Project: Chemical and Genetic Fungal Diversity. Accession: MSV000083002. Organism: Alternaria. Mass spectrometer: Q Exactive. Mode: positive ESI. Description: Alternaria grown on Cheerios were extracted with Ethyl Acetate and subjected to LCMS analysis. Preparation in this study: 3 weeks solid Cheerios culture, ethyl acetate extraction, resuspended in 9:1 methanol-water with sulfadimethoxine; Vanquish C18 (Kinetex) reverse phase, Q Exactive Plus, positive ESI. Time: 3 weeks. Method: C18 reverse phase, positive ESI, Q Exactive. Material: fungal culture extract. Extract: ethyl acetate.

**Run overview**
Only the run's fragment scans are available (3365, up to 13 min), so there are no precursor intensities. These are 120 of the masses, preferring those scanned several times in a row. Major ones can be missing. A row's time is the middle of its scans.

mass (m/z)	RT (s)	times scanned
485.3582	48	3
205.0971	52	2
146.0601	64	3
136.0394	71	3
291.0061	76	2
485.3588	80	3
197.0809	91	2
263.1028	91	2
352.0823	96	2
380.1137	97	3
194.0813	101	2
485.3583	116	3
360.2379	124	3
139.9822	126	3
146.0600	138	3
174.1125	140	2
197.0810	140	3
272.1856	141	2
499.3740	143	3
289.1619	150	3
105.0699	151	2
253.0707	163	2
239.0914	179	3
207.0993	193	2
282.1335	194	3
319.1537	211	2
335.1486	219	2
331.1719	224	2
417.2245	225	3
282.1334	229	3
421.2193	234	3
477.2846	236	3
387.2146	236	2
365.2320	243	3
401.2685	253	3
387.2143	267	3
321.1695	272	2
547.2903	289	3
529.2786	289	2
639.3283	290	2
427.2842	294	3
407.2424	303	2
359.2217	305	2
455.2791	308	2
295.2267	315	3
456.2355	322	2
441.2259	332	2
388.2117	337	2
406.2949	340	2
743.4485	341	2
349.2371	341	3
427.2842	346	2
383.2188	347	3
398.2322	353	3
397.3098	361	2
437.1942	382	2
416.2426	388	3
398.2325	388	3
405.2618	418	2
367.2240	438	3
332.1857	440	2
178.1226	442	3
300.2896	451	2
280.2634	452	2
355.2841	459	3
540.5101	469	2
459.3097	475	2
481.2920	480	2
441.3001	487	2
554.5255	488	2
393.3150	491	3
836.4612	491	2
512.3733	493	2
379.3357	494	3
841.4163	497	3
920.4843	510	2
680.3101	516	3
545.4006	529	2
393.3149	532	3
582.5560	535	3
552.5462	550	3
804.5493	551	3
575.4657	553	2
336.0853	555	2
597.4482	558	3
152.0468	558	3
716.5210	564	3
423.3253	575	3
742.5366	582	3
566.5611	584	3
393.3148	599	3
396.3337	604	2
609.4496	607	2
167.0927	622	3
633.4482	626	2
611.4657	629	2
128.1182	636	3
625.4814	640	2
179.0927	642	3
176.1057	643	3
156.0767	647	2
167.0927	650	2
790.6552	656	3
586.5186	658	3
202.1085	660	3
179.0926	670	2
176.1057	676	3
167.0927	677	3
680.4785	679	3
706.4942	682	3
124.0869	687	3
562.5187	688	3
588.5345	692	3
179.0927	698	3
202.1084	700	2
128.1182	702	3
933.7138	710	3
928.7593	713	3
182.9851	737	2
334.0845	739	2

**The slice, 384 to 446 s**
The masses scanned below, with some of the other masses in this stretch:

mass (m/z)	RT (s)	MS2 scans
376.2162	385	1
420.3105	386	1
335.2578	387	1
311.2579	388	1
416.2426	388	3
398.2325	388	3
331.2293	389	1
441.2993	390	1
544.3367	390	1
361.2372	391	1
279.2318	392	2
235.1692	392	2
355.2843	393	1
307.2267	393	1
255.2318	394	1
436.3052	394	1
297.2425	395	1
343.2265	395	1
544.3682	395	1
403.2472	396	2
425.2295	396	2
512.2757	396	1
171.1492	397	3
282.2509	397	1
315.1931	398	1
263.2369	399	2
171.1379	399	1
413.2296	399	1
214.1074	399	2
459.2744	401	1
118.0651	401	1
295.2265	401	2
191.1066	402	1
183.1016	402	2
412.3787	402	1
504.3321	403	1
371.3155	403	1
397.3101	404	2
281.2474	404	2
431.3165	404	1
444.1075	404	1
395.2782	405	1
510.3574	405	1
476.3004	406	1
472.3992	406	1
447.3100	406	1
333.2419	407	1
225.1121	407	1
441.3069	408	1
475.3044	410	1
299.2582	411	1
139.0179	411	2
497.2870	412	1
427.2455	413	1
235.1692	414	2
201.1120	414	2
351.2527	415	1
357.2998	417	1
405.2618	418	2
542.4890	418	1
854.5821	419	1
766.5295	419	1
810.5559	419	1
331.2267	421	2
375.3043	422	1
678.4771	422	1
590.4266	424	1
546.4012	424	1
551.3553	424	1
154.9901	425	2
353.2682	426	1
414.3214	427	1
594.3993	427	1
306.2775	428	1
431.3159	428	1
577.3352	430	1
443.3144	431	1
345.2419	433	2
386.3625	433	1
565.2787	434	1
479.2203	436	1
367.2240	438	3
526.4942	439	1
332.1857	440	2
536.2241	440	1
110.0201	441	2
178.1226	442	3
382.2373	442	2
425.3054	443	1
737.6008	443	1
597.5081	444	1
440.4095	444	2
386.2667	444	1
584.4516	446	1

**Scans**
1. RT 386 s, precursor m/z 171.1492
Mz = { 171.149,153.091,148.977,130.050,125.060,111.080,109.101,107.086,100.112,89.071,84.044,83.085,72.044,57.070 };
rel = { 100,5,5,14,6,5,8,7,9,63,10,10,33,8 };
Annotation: C9H19N2O+; most likely C9H18N2O as [M+H]+. No structure assigned.
Chance of each structure for C9H18N2O [M+H]+: 3-Cyclohexyl-1,1-dimethylurea, CN(C)C(=O)NC1CCCCC1 0.14 | none of these 0.86
Peak assignments: m/z 57.070 C4H9+ | m/z 72.044 C3H6NO+ | m/z 83.085 C6H11+ | m/z 84.044 C4H6NO+ | m/z 89.071 C3H9N2O+ | m/z 100.112 C6H14N+ | m/z 107.086 C8H11+ | m/z 109.101 C8H13+ | m/z 111.080 C7H11O+ | m/z 171.149 precursor

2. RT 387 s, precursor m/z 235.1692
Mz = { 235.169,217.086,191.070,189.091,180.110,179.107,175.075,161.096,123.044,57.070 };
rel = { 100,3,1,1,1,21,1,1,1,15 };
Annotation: [M+H]+ of C15H22O2, probably 3,5-Ditert-butyl-4-hydroxybenzaldehyde, CC(C)(C)c1cc(C=O)cc(C(C)(C)C)c1O.
Chance of each structure for C15H22O2 [M+H]+: 3,5-Ditert-butyl-4-hydroxybenzaldehyde, CC(C)(C)c1cc(C=O)cc(C(C)(C)C)c1O 0.87 | 3,5-Di-tert-butylsalicylaldehyde, CC(C)(C)c1cc(C=O)c(O)c(C(C)(C)C)c1 0.06 | none of these 0.07
Peak assignments: m/z 57.070 C4H9+ (piece *C(C)(C)C) | m/z 123.044 C7H7O2+ | m/z 179.107 C11H15O2+ (piece *c1cc(C=O)cc(C(C)(C)C)c1O) | m/z 235.169 precursor

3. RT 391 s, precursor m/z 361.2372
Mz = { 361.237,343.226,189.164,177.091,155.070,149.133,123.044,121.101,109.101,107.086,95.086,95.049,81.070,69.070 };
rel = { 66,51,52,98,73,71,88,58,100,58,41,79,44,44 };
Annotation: Ion formula C22H33O4+; adduct and structure open.
Peak assignments: m/z 69.070 C5H9+ | m/z 81.070 C6H9+ | m/z 95.049 C6H7O+ | m/z 95.086 C7H11+ | m/z 107.086 C8H11+ | m/z 109.101 C8H13+ | m/z 121.101 C9H13+ | m/z 123.044 C7H7O2+ | m/z 149.133 C11H17+ | m/z 155.070 C8H11O3+ | m/z 177.091 C11H13O2+ | m/z 189.164 C14H21+ | m/z 343.226 C22H31O3+ | m/z 361.237 precursor

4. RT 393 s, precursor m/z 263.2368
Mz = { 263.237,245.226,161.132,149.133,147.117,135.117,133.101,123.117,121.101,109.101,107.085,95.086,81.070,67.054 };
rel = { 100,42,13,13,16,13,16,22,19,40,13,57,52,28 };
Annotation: Ion formula C18H31O+; adduct and structure open. Class: Fatty Acyls.
Peak assignments: m/z 67.054 C5H7+ | m/z 81.070 C6H9+ | m/z 95.086 C7H11+ | m/z 107.085 C8H11+ | m/z 109.101 C8H13+ | m/z 121.101 C9H13+ | m/z 123.117 C9H15+ | m/z 133.101 C10H13+ | m/z 135.117 C10H15+ | m/z 147.117 C11H15+ | m/z 149.133 C11H17+ | m/z 161.132 C12H17+ | m/z 245.226 C18H29+ | m/z 263.237 precursor

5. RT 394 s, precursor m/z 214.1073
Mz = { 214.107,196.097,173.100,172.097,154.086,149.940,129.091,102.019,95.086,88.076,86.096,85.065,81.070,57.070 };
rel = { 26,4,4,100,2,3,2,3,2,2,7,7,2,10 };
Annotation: Ion formula C10H16NO4+; adduct and structure open. May be an in-source fragment.
Peak assignments: m/z 57.070 C4H9+ | m/z 85.065 C5H9O+ | m/z 86.096 C5H12N+ | m/z 172.097 C8H14NO3+ | m/z 196.097 C10H14NO3+ | m/z 214.107 precursor

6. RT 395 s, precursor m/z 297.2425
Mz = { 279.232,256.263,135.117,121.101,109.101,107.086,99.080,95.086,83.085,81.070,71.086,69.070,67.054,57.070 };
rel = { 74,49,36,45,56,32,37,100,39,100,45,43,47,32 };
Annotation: Ion formula C18H33O3+; adduct and structure open.
Peak assignments: m/z 57.070 C4H9+ | m/z 67.054 C5H7+ | m/z 69.070 C5H9+ | m/z 71.086 C5H11+ | m/z 81.070 C6H9+ | m/z 83.085 C6H11+ | m/z 95.086 C7H11+ | m/z 99.080 C6H11O+ | m/z 107.086 C8H11+ | m/z 109.101 C8H13+ | m/z 121.101 C9H13+ | m/z 135.117 C10H15+ | m/z 279.232 C18H31O2+

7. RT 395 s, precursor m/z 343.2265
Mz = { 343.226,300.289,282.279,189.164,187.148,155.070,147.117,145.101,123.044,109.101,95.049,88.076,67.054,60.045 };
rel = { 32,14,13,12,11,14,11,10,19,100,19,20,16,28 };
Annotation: Ion formula C22H31O3+; adduct and structure open.
Peak assignments: m/z 67.054 C5H7+ | m/z 95.049 C6H7O+ | m/z 109.101 C8H13+ | m/z 123.044 C7H7O2+ | m/z 145.101 C11H13+ | m/z 147.117 C11H15+ | m/z 155.070 C8H11O3+ | m/z 187.148 C14H19+ | m/z 189.164 C14H21+ | m/z 343.226 precursor

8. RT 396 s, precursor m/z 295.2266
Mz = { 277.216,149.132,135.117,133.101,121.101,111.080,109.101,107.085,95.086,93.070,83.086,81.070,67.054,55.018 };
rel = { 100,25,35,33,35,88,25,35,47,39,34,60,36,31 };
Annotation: Ion formula C18H31O3+; adduct and structure open.
Peak assignments: m/z 55.018 C3H3O+ | m/z 67.054 C5H7+ | m/z 81.070 C6H9+ | m/z 83.086 C6H11+ | m/z 93.070 C7H9+ | m/z 95.086 C7H11+ | m/z 107.085 C8H11+ | m/z 109.101 C8H13+ | m/z 111.080 C7H11O+ | m/z 121.101 C9H13+ | m/z 133.101 C10H13+ | m/z 135.117 C10H15+ | m/z 149.132 C11H17+ | m/z 277.216 C18H29O2+

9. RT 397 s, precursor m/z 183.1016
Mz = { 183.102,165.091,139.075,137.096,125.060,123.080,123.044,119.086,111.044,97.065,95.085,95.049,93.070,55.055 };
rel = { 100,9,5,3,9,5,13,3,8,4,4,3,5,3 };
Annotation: Ion formula C10H15O3+; adduct and structure open.
Peak assignments: m/z 55.055 C4H7+ | m/z 93.070 C7H9+ | m/z 95.049 C6H7O+ | m/z 95.085 C7H11+ | m/z 97.065 C6H9O+ | m/z 111.044 C6H7O2+ | m/z 119.086 C9H11+ | m/z 123.044 C7H7O2+ | m/z 123.080 C8H11O+ | m/z 125.060 C7H9O2+ | m/z 137.096 C9H13O+ | m/z 139.075 C8H11O2+ | m/z 165.091 C10H13O2+ | m/z 183.102 precursor

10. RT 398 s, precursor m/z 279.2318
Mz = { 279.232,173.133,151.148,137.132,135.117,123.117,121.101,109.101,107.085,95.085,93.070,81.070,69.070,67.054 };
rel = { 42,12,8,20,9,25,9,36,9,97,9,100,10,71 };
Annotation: Ion formula C18H31O2+; adduct and structure open. Class: Fatty Acyls.
Peak assignments: m/z 67.054 C5H7+ | m/z 69.070 C5H9+ | m/z 81.070 C6H9+ | m/z 93.070 C7H9+ | m/z 95.085 C7H11+ | m/z 107.085 C8H11+ | m/z 109.101 C8H13+ | m/z 121.101 C9H13+ | m/z 123.117 C9H15+ | m/z 135.117 C10H15+ | m/z 137.132 C10H17+ | m/z 151.148 C11H19+ | m/z 279.232 precursor

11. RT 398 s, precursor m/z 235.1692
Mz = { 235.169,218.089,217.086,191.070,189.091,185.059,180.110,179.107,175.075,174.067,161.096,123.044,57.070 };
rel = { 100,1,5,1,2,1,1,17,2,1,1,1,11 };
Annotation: C15H23O2+; most likely C15H22O2 as [M+H]+. No structure assigned.
Chance of each structure for C15H22O2 [M+H]+: 3,5-Ditert-butyl-4-hydroxybenzaldehyde, CC(C)(C)c1cc(C=O)cc(C(C)(C)C)c1O 0.38 | 3,5-Di-tert-butylsalicylaldehyde, CC(C)(C)c1cc(C=O)c(O)c(C(C)(C)C)c1 0.19 | 3,5-Di-tert-butylbenzoic acid, CC(C)(C)c1cc(C(=O)O)cc(C(C)(C)C)c1 0.04 | none of these 0.39
Peak assignments: m/z 57.070 C4H9+ | m/z 123.044 C7H7O2+ | m/z 161.096 C11H13O+ | m/z 179.107 C11H15O2+ | m/z 235.169 precursor

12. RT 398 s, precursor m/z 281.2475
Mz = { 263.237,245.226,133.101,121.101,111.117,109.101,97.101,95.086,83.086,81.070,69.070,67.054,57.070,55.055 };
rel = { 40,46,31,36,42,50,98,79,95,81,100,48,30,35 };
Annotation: Ion formula C18H33O2+; adduct and structure open. Class: Fatty Acyls.
Peak assignments: m/z 55.055 C4H7+ | m/z 57.070 C4H9+ | m/z 67.054 C5H7+ | m/z 69.070 C5H9+ | m/z 81.070 C6H9+ | m/z 83.086 C6H11+ | m/z 95.086 C7H11+ | m/z 97.101 C7H13+ | m/z 109.101 C8H13+ | m/z 111.117 C8H15+ | m/z 121.101 C9H13+ | m/z 133.101 C10H13+ | m/z 245.226 C18H29+ | m/z 263.237 C18H31O+

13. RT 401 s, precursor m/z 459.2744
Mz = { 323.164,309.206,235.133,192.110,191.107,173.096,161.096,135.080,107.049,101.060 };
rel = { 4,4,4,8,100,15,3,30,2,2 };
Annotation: [M+H]+ of C27H38O6, probably CCCCOCCOCC(O)COc1ccc(C(C)(C)c2ccc(OCC3CO3)cc2)cc1. Class: Benzene and substituted derivatives.
Chance of each structure for C27H38O6 [M+H]+: CCCCOCCOCC(O)COc1ccc(C(C)(C)c2ccc(OCC3CO3)cc2)cc1 0.71 | none of these 0.29
Peak assignments: m/z 135.080 C9H11O+ | m/z 173.096 C12H13O+ | m/z 191.107 C12H15O2+ (piece *C(C)(C)c1ccc(OCC2CO2)cc1) | m/z 235.133 C14H19O3+ | m/z 309.206 C18H29O4+ (piece *C(C)(C)c1ccc(OCC(O)COCCOCCCC)cc1)

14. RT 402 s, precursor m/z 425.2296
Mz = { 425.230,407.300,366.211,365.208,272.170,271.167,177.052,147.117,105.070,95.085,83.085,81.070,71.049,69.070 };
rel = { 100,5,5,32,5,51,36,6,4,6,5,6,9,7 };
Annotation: C24H34NaO5+; most likely C24H34O5 as [M+Na]+. No structure assigned.
Peak assignments: m/z 69.070 C5H9+ | m/z 71.049 C4H7O+ | m/z 81.070 C6H9+ | m/z 83.085 C6H11+ | m/z 95.085 C7H11+ | m/z 105.070 C8H9+ | m/z 147.117 C11H15+ | m/z 177.052 C8H10NaO3+ | m/z 271.167 C16H24NaO2+ | m/z 365.208 C22H30NaO3+ | m/z 425.230 precursor

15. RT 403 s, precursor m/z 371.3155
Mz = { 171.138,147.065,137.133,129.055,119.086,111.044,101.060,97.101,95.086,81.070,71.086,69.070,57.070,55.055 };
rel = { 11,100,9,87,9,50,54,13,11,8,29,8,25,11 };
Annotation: C22H42O4, [M+H]+: Di(2-ethylhexyl) adipate or an isomer (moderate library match). CCCCC(CC)COC(=O)CCCCC(=O)OCC(CC)CCCC. Compound class: Lipids and lipid-like molecules / Fatty Acyls.
Peak assignments: m/z 55.055 C4H7+ | m/z 57.070 C4H9+ | m/z 71.086 C5H11+ | m/z 101.060 C5H9O2+ | m/z 111.044 C6H7O2+ | m/z 129.055 C6H9O3+ | m/z 147.065 C6H11O4+

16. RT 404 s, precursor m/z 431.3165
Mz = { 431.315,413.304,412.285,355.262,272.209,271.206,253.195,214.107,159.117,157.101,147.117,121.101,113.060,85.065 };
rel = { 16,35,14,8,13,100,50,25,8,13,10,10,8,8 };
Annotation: C27H43O4+; most likely C27H42O4 as [M+H]+. No structure assigned. Class: Steroids and steroid derivatives.
Peak assignments: m/z 85.065 C5H9O+ | m/z 113.060 C6H9O2+ | m/z 121.101 C9H13+ | m/z 147.117 C11H15+ | m/z 157.101 C12H13+ | m/z 159.117 C12H15+ | m/z 253.195 C19H25+ | m/z 271.206 C19H27O+ | m/z 355.262 C24H35O2+ | m/z 413.304 C27H41O3+ | m/z 431.315 precursor

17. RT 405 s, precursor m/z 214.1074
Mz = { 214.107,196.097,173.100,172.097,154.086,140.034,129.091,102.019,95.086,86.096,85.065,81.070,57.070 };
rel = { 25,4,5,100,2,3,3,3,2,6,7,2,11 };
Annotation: Ion formula C10H16NO4+; adduct and structure open.
Peak assignments: m/z 57.070 C4H9+ | m/z 85.065 C5H9O+ | m/z 86.096 C5H12N+ | m/z 172.097 C8H14NO3+ | m/z 196.097 C10H14NO3+ | m/z 214.107 precursor

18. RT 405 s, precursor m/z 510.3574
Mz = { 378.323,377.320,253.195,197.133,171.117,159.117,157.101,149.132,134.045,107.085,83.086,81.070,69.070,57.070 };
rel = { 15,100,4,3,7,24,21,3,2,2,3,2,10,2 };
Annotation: Ion formula probably C32H48NO4+.
Peak assignments: m/z 69.070 C5H9+ | m/z 157.101 C12H13+ | m/z 159.117 C12H15+ | m/z 171.117 C13H15+ | m/z 377.320 C28H41+

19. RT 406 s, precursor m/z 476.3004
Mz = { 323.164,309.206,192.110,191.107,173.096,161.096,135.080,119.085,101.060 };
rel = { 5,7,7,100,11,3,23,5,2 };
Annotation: Comes out with scan 13, and together they fit one molecule, C27H38O6, as [M+H]+ there and [M+NH4]+ here. [M+NH4]+ of C27H38O6, probably CCCCOCCOCC(O)COc1ccc(C(C)(C)c2ccc(OCC3CO3)cc2)cc1. Class: Benzene and substituted derivatives.
Chance of each structure for C27H38O6 [M+NH4]+: CCCCOCCOCC(O)COc1ccc(C(C)(C)c2ccc(OCC3CO3)cc2)cc1 0.78 | none of these 0.22
Peak assignments: m/z 119.085 C9H11+ | m/z 135.080 C9H11O+ | m/z 173.096 C12H13O+ | m/z 191.107 C12H15O2+ (piece *C(C)(C)c1ccc(OCC2CO2)cc1) | m/z 309.206 C18H29O4+ (piece *C(C)(C)c1ccc(OCC(O)COCCOCCCC)cc1)

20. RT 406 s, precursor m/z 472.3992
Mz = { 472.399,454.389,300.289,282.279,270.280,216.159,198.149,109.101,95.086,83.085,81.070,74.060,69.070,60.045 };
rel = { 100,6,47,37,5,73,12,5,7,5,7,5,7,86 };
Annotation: Tentatively the lipid Cer 27:1;O4 (C27H53NO5, [M+H]+).
Peak assignments: m/z 60.045 C2H6NO+ | m/z 69.070 C5H9+ | m/z 74.060 C3H8NO+ | m/z 81.070 C6H9+ | m/z 83.085 C6H11+ | m/z 95.086 C7H11+ | m/z 109.101 C8H13+ | m/z 198.149 C11H20NO2+ | m/z 216.159 C11H22NO3+ | m/z 270.280 C17H36NO+ | m/z 282.279 C18H36NO+ | m/z 300.289 C18H38NO2+ | m/z 454.389 C27H52NO4+ | m/z 472.399 precursor

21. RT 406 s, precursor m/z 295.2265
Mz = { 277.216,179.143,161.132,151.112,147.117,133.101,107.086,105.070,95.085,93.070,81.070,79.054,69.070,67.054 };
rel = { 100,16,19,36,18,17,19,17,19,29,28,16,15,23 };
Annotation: Tentatively the lipid FA 18:3;O (C18H30O3, [M+H]+).
Peak assignments: m/z 67.054 C5H7+ | m/z 69.070 C5H9+ | m/z 79.054 C6H7+ | m/z 81.070 C6H9+ | m/z 93.070 C7H9+ | m/z 95.085 C7H11+ | m/z 105.070 C8H9+ | m/z 107.086 C8H11+ | m/z 133.101 C10H13+ | m/z 147.117 C11H15+ | m/z 151.112 C10H15O+ | m/z 161.132 C12H17+ | m/z 179.143 C12H19O+ | m/z 277.216 C18H29O2+

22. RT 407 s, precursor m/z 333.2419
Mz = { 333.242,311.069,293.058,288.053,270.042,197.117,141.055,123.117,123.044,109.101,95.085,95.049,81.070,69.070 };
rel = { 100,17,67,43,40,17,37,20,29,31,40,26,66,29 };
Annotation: C21H33O3+; most likely C21H32O3 as [M+H]+. No structure assigned.
Peak assignments: m/z 69.070 C5H9+ | m/z 81.070 C6H9+ | m/z 95.049 C6H7O+ | m/z 95.085 C7H11+ | m/z 109.101 C8H13+ | m/z 123.044 C7H7O2+ | m/z 123.117 C9H15+ | m/z 141.055 C7H9O3+ | m/z 197.117 C11H17O3+ | m/z 333.242 precursor

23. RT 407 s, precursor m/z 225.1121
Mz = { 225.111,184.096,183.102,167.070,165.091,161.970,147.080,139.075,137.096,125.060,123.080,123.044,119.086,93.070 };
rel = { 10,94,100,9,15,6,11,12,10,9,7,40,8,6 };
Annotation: C12H17O4+; most likely C12H16O4 as [M+H]+. No structure assigned.
Peak assignments: m/z 93.070 C7H9+ | m/z 119.086 C9H11+ | m/z 123.044 C7H7O2+ | m/z 123.080 C8H11O+ | m/z 125.060 C7H9O2+ | m/z 137.096 C9H13O+ | m/z 139.075 C8H11O2+ | m/z 147.080 C10H11O+ | m/z 165.091 C10H13O2+ | m/z 167.070 C9H11O3+ | m/z 183.102 C10H15O3+ | m/z 225.111 precursor

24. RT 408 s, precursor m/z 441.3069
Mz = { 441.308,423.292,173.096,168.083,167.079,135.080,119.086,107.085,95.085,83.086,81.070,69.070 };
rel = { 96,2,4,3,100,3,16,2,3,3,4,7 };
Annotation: Ion formula probably C22H41N4O5+. The call may need more than this one scan.
Peak assignments: m/z 69.070 C5H9+ | m/z 119.086 C9H11+ | m/z 441.308 precursor

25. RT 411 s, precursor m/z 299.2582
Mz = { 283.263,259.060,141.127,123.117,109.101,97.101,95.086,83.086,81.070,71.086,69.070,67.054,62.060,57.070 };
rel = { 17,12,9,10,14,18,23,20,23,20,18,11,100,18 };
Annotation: C18H35O3+; most likely C18H34O3 as [M+H]+. No structure assigned. Class: Fatty Acyls.
Chance of each structure for C18H34O3 [M+H]+: 9-Oxooctadecanoic acid, CCCCCCCCCC(=O)CCCCCCCC(=O)O 0.46 | 10-Oxooctadecanoic acid, CCCCCCCCC(=O)CCCCCCCCC(=O)O 0.05 | FA 18:1+1O, CCCCCCCCC1OC1CCCCCCCC(=O)O 0.04 | none of these 0.45
Peak assignments: m/z 57.070 C4H9+ | m/z 67.054 C5H7+ | m/z 69.070 C5H9+ | m/z 71.086 C5H11+ | m/z 81.070 C6H9+ | m/z 83.086 C6H11+ | m/z 95.086 C7H11+ | m/z 97.101 C7H13+ | m/z 109.101 C8H13+ | m/z 123.117 C9H15+ | m/z 141.127 C9H17O+

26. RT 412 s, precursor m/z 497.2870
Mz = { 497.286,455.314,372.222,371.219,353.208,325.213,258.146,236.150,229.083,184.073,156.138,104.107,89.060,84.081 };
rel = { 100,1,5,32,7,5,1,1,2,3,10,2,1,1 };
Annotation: C28H42NaO6+; most likely C28H42O6 as [M+Na]+. No structure assigned. Class: Prenol lipids.
Peak assignments: m/z 229.083 C12H14NaO3+ | m/z 325.213 C20H30NaO2+ | m/z 353.208 C21H30NaO3+ | m/z 371.219 C21H32NaO4+ | m/z 497.286 precursor

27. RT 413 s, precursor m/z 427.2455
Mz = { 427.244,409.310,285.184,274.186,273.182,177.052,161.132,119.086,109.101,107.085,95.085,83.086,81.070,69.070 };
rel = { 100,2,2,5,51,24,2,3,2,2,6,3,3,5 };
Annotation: C24H36NaO5+; most likely C24H36O5 as [M+Na]+. No structure assigned.
Peak assignments: m/z 69.070 C5H9+ | m/z 81.070 C6H9+ | m/z 83.086 C6H11+ | m/z 95.085 C7H11+ | m/z 107.085 C8H11+ | m/z 119.086 C9H11+ | m/z 177.052 C8H10NaO3+ | m/z 273.182 C16H26NaO2+ | m/z 427.244 precursor

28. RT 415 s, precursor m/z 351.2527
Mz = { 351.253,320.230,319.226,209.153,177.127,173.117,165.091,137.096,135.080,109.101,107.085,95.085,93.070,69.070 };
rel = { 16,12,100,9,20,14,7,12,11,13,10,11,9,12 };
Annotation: C21H35O4+; most likely C21H34O4 as [M+H]+. No structure assigned.
Peak assignments: m/z 69.070 C5H9+ | m/z 93.070 C7H9+ | m/z 95.085 C7H11+ | m/z 107.085 C8H11+ | m/z 109.101 C8H13+ | m/z 135.080 C9H11O+ | m/z 137.096 C9H13O+ | m/z 165.091 C10H13O2+ | m/z 173.117 C9H17O3+ | m/z 177.127 C12H17O+ | m/z 209.153 C13H21O2+ | m/z 319.226 C20H31O3+ | m/z 351.253 precursor

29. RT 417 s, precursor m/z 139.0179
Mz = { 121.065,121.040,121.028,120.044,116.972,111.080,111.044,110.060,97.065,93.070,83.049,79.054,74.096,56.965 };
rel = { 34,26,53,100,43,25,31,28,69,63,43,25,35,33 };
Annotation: Likely calcium adduct ion: CaC4H7N2O+. A better scan would help confirm this.

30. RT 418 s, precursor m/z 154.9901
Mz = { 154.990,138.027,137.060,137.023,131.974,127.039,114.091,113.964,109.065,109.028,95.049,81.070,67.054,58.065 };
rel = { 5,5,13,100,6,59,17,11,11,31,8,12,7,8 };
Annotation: Likely iron adduct ion: FeC4H7N2O+. A better scan would help confirm this.

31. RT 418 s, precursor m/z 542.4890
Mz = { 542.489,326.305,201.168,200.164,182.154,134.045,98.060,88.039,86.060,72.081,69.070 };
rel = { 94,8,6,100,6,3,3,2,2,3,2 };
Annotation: Ion formula probably C31H64N3O4+.
Peak assignments: m/z 182.154 C11H20NO+ | m/z 200.164 C11H22NO2+ | m/z 326.305 C20H40NO2+ | m/z 542.489 precursor

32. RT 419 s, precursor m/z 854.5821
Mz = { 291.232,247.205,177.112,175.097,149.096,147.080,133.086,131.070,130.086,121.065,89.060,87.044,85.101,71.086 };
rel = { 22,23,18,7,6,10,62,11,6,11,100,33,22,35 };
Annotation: [M+NH4]+ of C43H80O15; a weak lead is CCCCCCCCCc1ccc(OCCOCCOCCOCCOCCOCCOCCOCCOCCOCCOCCOCCOCCOCCO)cc1 or something close to it. Class: Phenol ethers.
Chance of each structure for C43H80O15 [M+NH4]+: CCCCCCCCCc1ccc(OCCOCCOCCOCCOCCOCCOCCOCCOCCOCCOCCOCCOCCOCCO)cc1 0.33 | CCC(C)CCC(CC)c1ccc(OCCOCCOCCOCCOCCOCCOCCOCCOCCOCCOCCOCCOCCOCCO)cc1 0.06 | CCCCCCC(C)(C)c1ccc(OCCOCCOCCOCCOCCOCCOCCOCCOCCOCCOCCOCCOCCOCCO)cc1 0.04 | none of these 0.57
Peak assignments: m/z 71.086 C5H11+ | m/z 85.101 C6H13+ | m/z 87.044 C4H7O2+ | m/z 89.060 C4H9O2+ | m/z 121.065 C8H9O+ | m/z 131.070 C6H11O3+ | m/z 133.086 C6H13O3+ | m/z 147.080 C10H11O+ | m/z 149.096 C10H13O+ | m/z 175.097 C8H15O4+ | m/z 177.112 C8H17O4+ | m/z 247.205 C17H27O+ | m/z 291.232 C19H31O2+

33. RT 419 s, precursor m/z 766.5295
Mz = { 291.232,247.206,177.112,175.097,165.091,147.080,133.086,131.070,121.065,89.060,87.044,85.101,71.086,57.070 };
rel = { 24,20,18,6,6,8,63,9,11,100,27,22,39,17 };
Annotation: [M+NH4]+ of C39H72O13; a weak lead is CCCCCCCCCc1ccc(OCCOCCOCCOCCOCCOCCOCCOCCOCCOCCOCCOCCO)cc1 or something close to it.
Chance of each structure for C39H72O13 [M+NH4]+: CCCCCCCCCc1ccc(OCCOCCOCCOCCOCCOCCOCCOCCOCCOCCOCCOCCO)cc1 0.33 | CCCCCCC(C)(C)c1ccc(OCCOCCOCCOCCOCCOCCOCCOCCOCCOCCOCCOCCO)cc1 0.04 | none of these 0.63
Peak assignments: m/z 57.070 C4H9+ | m/z 71.086 C5H11+ | m/z 85.101 C6H13+ | m/z 87.044 C4H7O2+ | m/z 89.060 C4H9O2+ | m/z 121.065 C8H9O+ | m/z 131.070 C6H11O3+ | m/z 133.086 C6H13O3+ | m/z 147.080 C10H11O+ | m/z 165.091 C10H13O2+ | m/z 175.097 C8H15O4+ | m/z 177.112 C8H17O4+ | m/z 247.206 C17H27O+ | m/z 291.232 C19H31O2+

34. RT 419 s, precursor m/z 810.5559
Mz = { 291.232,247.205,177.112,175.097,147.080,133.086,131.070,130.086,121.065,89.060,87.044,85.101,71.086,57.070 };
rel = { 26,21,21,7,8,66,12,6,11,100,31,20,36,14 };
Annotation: [M+NH4]+ of C41H76O14; a weak lead is CCCCCCCCCc1ccc(OCCOCCOCCOCCOCCOCCOCCOCCOCCOCCOCCOCCOCCO)cc1 or something close to it.
Chance of each structure for C41H76O14 [M+NH4]+: CCCCCCCCCc1ccc(OCCOCCOCCOCCOCCOCCOCCOCCOCCOCCOCCOCCOCCO)cc1 0.23 | CCCCCCC(C)(C)c1ccc(OCCOCCOCCOCCOCCOCCOCCOCCOCCOCCOCCOCCOCCO)cc1 0.05 | CCC(C)CCC(CC)c1ccc(OCCOCCOCCOCCOCCOCCOCCOCCOCCOCCOCCOCCOCCO)cc1 0.05 | CCCCCC(C)(CC)c1ccc(OCCOCCOCCOCCOCCOCCOCCOCCOCCOCCOCCOCCOCCO)cc1 0.03 | none of these 0.64
Peak assignments: m/z 57.070 C4H9+ | m/z 71.086 C5H11+ | m/z 85.101 C6H13+ | m/z 87.044 C4H7O2+ | m/z 89.060 C4H9O2+ | m/z 121.065 C8H9O+ | m/z 131.070 C6H11O3+ | m/z 133.086 C6H13O3+ | m/z 147.080 C10H11O+ | m/z 175.097 C8H15O4+ | m/z 177.112 C8H17O4+ | m/z 247.205 C17H27O+ | m/z 291.232 C19H31O2+

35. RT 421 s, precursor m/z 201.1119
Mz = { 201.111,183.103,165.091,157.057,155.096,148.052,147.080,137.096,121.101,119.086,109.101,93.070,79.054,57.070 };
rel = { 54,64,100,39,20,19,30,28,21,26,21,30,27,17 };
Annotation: C10H17O4+; most likely C10H16O4 as [M+H]+. No structure assigned.
Peak assignments: m/z 57.070 C4H9+ | m/z 79.054 C6H7+ | m/z 93.070 C7H9+ | m/z 109.101 C8H13+ | m/z 119.086 C9H11+ | m/z 121.101 C9H13+ | m/z 137.096 C9H13O+ | m/z 147.080 C10H11O+ | m/z 165.091 C10H13O2+ | m/z 201.111 precursor

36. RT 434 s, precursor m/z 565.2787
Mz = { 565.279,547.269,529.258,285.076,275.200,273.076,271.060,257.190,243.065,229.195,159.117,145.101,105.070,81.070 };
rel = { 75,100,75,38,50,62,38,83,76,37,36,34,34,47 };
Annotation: Ion formula probably C33H41O8+.
Peak assignments: m/z 81.070 C6H9+ | m/z 105.070 C8H9+ | m/z 145.101 C11H13+ | m/z 159.117 C12H15+ | m/z 229.195 C17H25+ | m/z 243.065 C14H11O4+ | m/z 257.190 C18H25O+ | m/z 271.060 C15H11O5+ | m/z 273.076 C15H13O5+ | m/z 275.200 C18H27O2+ | m/z 285.076 C16H13O5+ | m/z 529.258 C33H37O6+ | m/z 547.269 C33H39O7+ | m/z 565.279 precursor

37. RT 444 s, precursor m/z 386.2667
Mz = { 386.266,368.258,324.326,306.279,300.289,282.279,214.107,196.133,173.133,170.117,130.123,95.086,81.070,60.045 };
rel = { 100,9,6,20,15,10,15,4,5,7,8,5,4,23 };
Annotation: Ion formula C22H37NNaO3+; adduct and structure open. This ion alone may not settle the call.
Peak assignments: m/z 60.045 C2H6NO+ | m/z 81.070 C6H9+ | m/z 95.086 C7H11+ | m/z 130.123 C7H16NO+ | m/z 170.117 C9H16NO2+ | m/z 173.133 C13H17+ | m/z 196.133 C11H18NO2+ | m/z 282.279 C18H36NO+ | m/z 306.279 C20H36NO+ | m/z 386.266 precursor

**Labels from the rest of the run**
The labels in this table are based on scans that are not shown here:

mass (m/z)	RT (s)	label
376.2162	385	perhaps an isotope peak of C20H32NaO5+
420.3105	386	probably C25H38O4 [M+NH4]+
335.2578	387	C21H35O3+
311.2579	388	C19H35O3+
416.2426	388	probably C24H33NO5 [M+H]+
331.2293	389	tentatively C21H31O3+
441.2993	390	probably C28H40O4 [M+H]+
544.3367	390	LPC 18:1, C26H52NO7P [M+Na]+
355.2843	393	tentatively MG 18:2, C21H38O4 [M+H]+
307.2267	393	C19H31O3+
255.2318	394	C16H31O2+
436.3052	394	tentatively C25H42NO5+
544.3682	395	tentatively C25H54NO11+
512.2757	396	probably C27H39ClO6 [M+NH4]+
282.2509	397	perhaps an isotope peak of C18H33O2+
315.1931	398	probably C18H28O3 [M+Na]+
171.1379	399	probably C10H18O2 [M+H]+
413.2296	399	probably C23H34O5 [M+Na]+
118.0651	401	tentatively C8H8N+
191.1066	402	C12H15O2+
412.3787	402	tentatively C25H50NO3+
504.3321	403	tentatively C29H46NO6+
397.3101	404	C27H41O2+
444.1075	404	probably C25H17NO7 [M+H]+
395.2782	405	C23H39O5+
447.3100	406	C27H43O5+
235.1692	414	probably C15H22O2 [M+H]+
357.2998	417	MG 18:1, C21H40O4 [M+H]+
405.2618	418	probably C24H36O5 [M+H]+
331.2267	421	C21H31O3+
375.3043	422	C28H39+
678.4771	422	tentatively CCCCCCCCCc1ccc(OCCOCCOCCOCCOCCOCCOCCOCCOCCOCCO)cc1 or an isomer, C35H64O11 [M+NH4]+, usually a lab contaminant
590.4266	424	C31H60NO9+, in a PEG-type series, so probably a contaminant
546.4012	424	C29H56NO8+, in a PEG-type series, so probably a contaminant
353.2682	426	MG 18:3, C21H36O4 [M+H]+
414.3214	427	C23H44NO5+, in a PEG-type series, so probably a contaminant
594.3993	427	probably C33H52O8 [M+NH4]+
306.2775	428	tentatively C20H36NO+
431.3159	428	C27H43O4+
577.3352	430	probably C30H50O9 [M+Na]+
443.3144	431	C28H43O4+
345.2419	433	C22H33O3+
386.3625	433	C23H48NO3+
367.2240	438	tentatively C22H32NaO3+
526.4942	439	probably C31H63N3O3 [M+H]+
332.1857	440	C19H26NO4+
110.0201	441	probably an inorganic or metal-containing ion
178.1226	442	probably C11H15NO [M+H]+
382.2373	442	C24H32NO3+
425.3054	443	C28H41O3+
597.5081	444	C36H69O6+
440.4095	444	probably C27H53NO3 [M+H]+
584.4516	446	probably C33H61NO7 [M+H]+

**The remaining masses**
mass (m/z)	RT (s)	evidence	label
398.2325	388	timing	probably [M+H-H2O]+ of the molecule that gives 416.2426 (C24H33NO5)
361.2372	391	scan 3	C22H33O4+
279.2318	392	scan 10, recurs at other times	C18H31O2+ (perhaps background, or a peak's tail)
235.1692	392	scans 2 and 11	likely 3,5-Ditert-butyl-4-hydroxybenzaldehyde, C15H22O2 [M+H]+, usually a lab contaminant
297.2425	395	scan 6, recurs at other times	C18H33O3+ (perhaps background, or a peak's tail)
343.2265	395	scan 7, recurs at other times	C22H31O3+ (perhaps background, or a peak's tail)
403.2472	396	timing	probably [M+H]+ of the molecule that gives 425.2295 (C24H34O5)
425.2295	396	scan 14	probably C24H34O5 [M+Na]+
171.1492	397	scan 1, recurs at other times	probably C9H18N2O [M+H]+ (perhaps background, or a peak's tail)
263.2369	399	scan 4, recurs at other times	C18H31O+ (perhaps background, or a peak's tail)
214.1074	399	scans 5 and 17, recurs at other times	C10H16NO4+ (perhaps background, or a peak's tail)
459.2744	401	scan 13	likely CCCCOCCOCC(O)COc1ccc(C(C)(C)c2ccc(OCC3CO3)cc2)cc1, C27H38O6 [M+H]+, usually a lab contaminant
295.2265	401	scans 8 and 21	tentatively FA 18:3;O, C18H30O3 [M+H]+
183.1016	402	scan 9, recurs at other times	C10H15O3+ (perhaps background, or a peak's tail)
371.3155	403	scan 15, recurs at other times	tentatively Di(2-ethylhexyl) adipate or an isomer, C22H42O4 [M+H]+, usually a lab contaminant (perhaps background, or a peak's tail)
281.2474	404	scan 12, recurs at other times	C18H33O2+ (perhaps background, or a peak's tail)
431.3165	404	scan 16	probably C27H42O4 [M+H]+
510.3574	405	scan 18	tentatively C32H48NO4+
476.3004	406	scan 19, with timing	probably [M+NH4]+ of the molecule that gives 459.2744 (C27H38O6), usually a lab contaminant
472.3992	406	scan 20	tentatively Cer 27:1;O4, C27H53NO5 [M+H]+
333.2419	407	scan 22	probably C21H32O3 [M+H]+
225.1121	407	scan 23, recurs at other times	probably C12H16O4 [M+H]+ (perhaps background, or a peak's tail)
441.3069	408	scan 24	tentatively C22H41N4O5+
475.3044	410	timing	probably [M+H]+ of the molecule that gives 497.2870 (C28H42O6)
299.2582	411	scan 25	probably C18H34O3 [M+H]+
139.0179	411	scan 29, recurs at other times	probably a calcium adduct ion (perhaps background, or a peak's tail)
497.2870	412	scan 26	probably C28H42O6 [M+Na]+
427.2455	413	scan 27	probably C24H36O5 [M+Na]+
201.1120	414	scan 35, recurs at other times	probably C10H16O4 [M+H]+ (perhaps background, or a peak's tail)
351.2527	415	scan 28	probably C21H34O4 [M+H]+
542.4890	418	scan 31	tentatively C31H64N3O4+
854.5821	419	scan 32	tentatively CCCCCCCCCc1ccc(OCCOCCOCCOCCOCCOCCOCCOCCOCCOCCOCCOCCOCCOCCO)cc1 or an isomer, C43H80O15 [M+NH4]+, usually a lab contaminant
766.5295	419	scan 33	tentatively CCCCCCCCCc1ccc(OCCOCCOCCOCCOCCOCCOCCOCCOCCOCCOCCOCCO)cc1 or an isomer, C39H72O13 [M+NH4]+, usually a lab contaminant
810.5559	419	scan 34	tentatively CCCCCCCCCc1ccc(OCCOCCOCCOCCOCCOCCOCCOCCOCCOCCOCCOCCOCCO)cc1 or an isomer, C41H76O14 [M+NH4]+, usually a lab contaminant
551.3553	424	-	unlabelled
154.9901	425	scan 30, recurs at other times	probably an iron adduct ion (perhaps background, or a peak's tail)
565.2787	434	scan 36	tentatively C33H41O8+
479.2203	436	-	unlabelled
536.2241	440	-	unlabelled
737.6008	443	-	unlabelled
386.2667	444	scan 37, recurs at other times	probably C22H37NNaO3+ (perhaps background, or a peak's tail)

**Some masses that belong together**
- At 388 s, 2 masses probably come from one molecule, C24H33NO5: 416.2426 [M+H]+ and 398.2325 [M+H-H2O]+.
- At 396 s, 2 masses probably come from one molecule, C24H34O5: 425.2295 [M+Na]+ and 403.2472 [M+H]+.
- At 401 s, 2 masses probably come from one molecule, likely CCCCOCCOCC(O)COc1ccc(C(C)(C)c2ccc(OCC3CO3)cc2)cc1 (C27H38O6), usually a lab contaminant: 459.2744 [M+H]+ and 476.3004 [M+NH4]+.
- At 412 s, 2 masses probably come from one molecule, C28H42O6: 497.2870 [M+Na]+ and 475.3044 [M+H]+.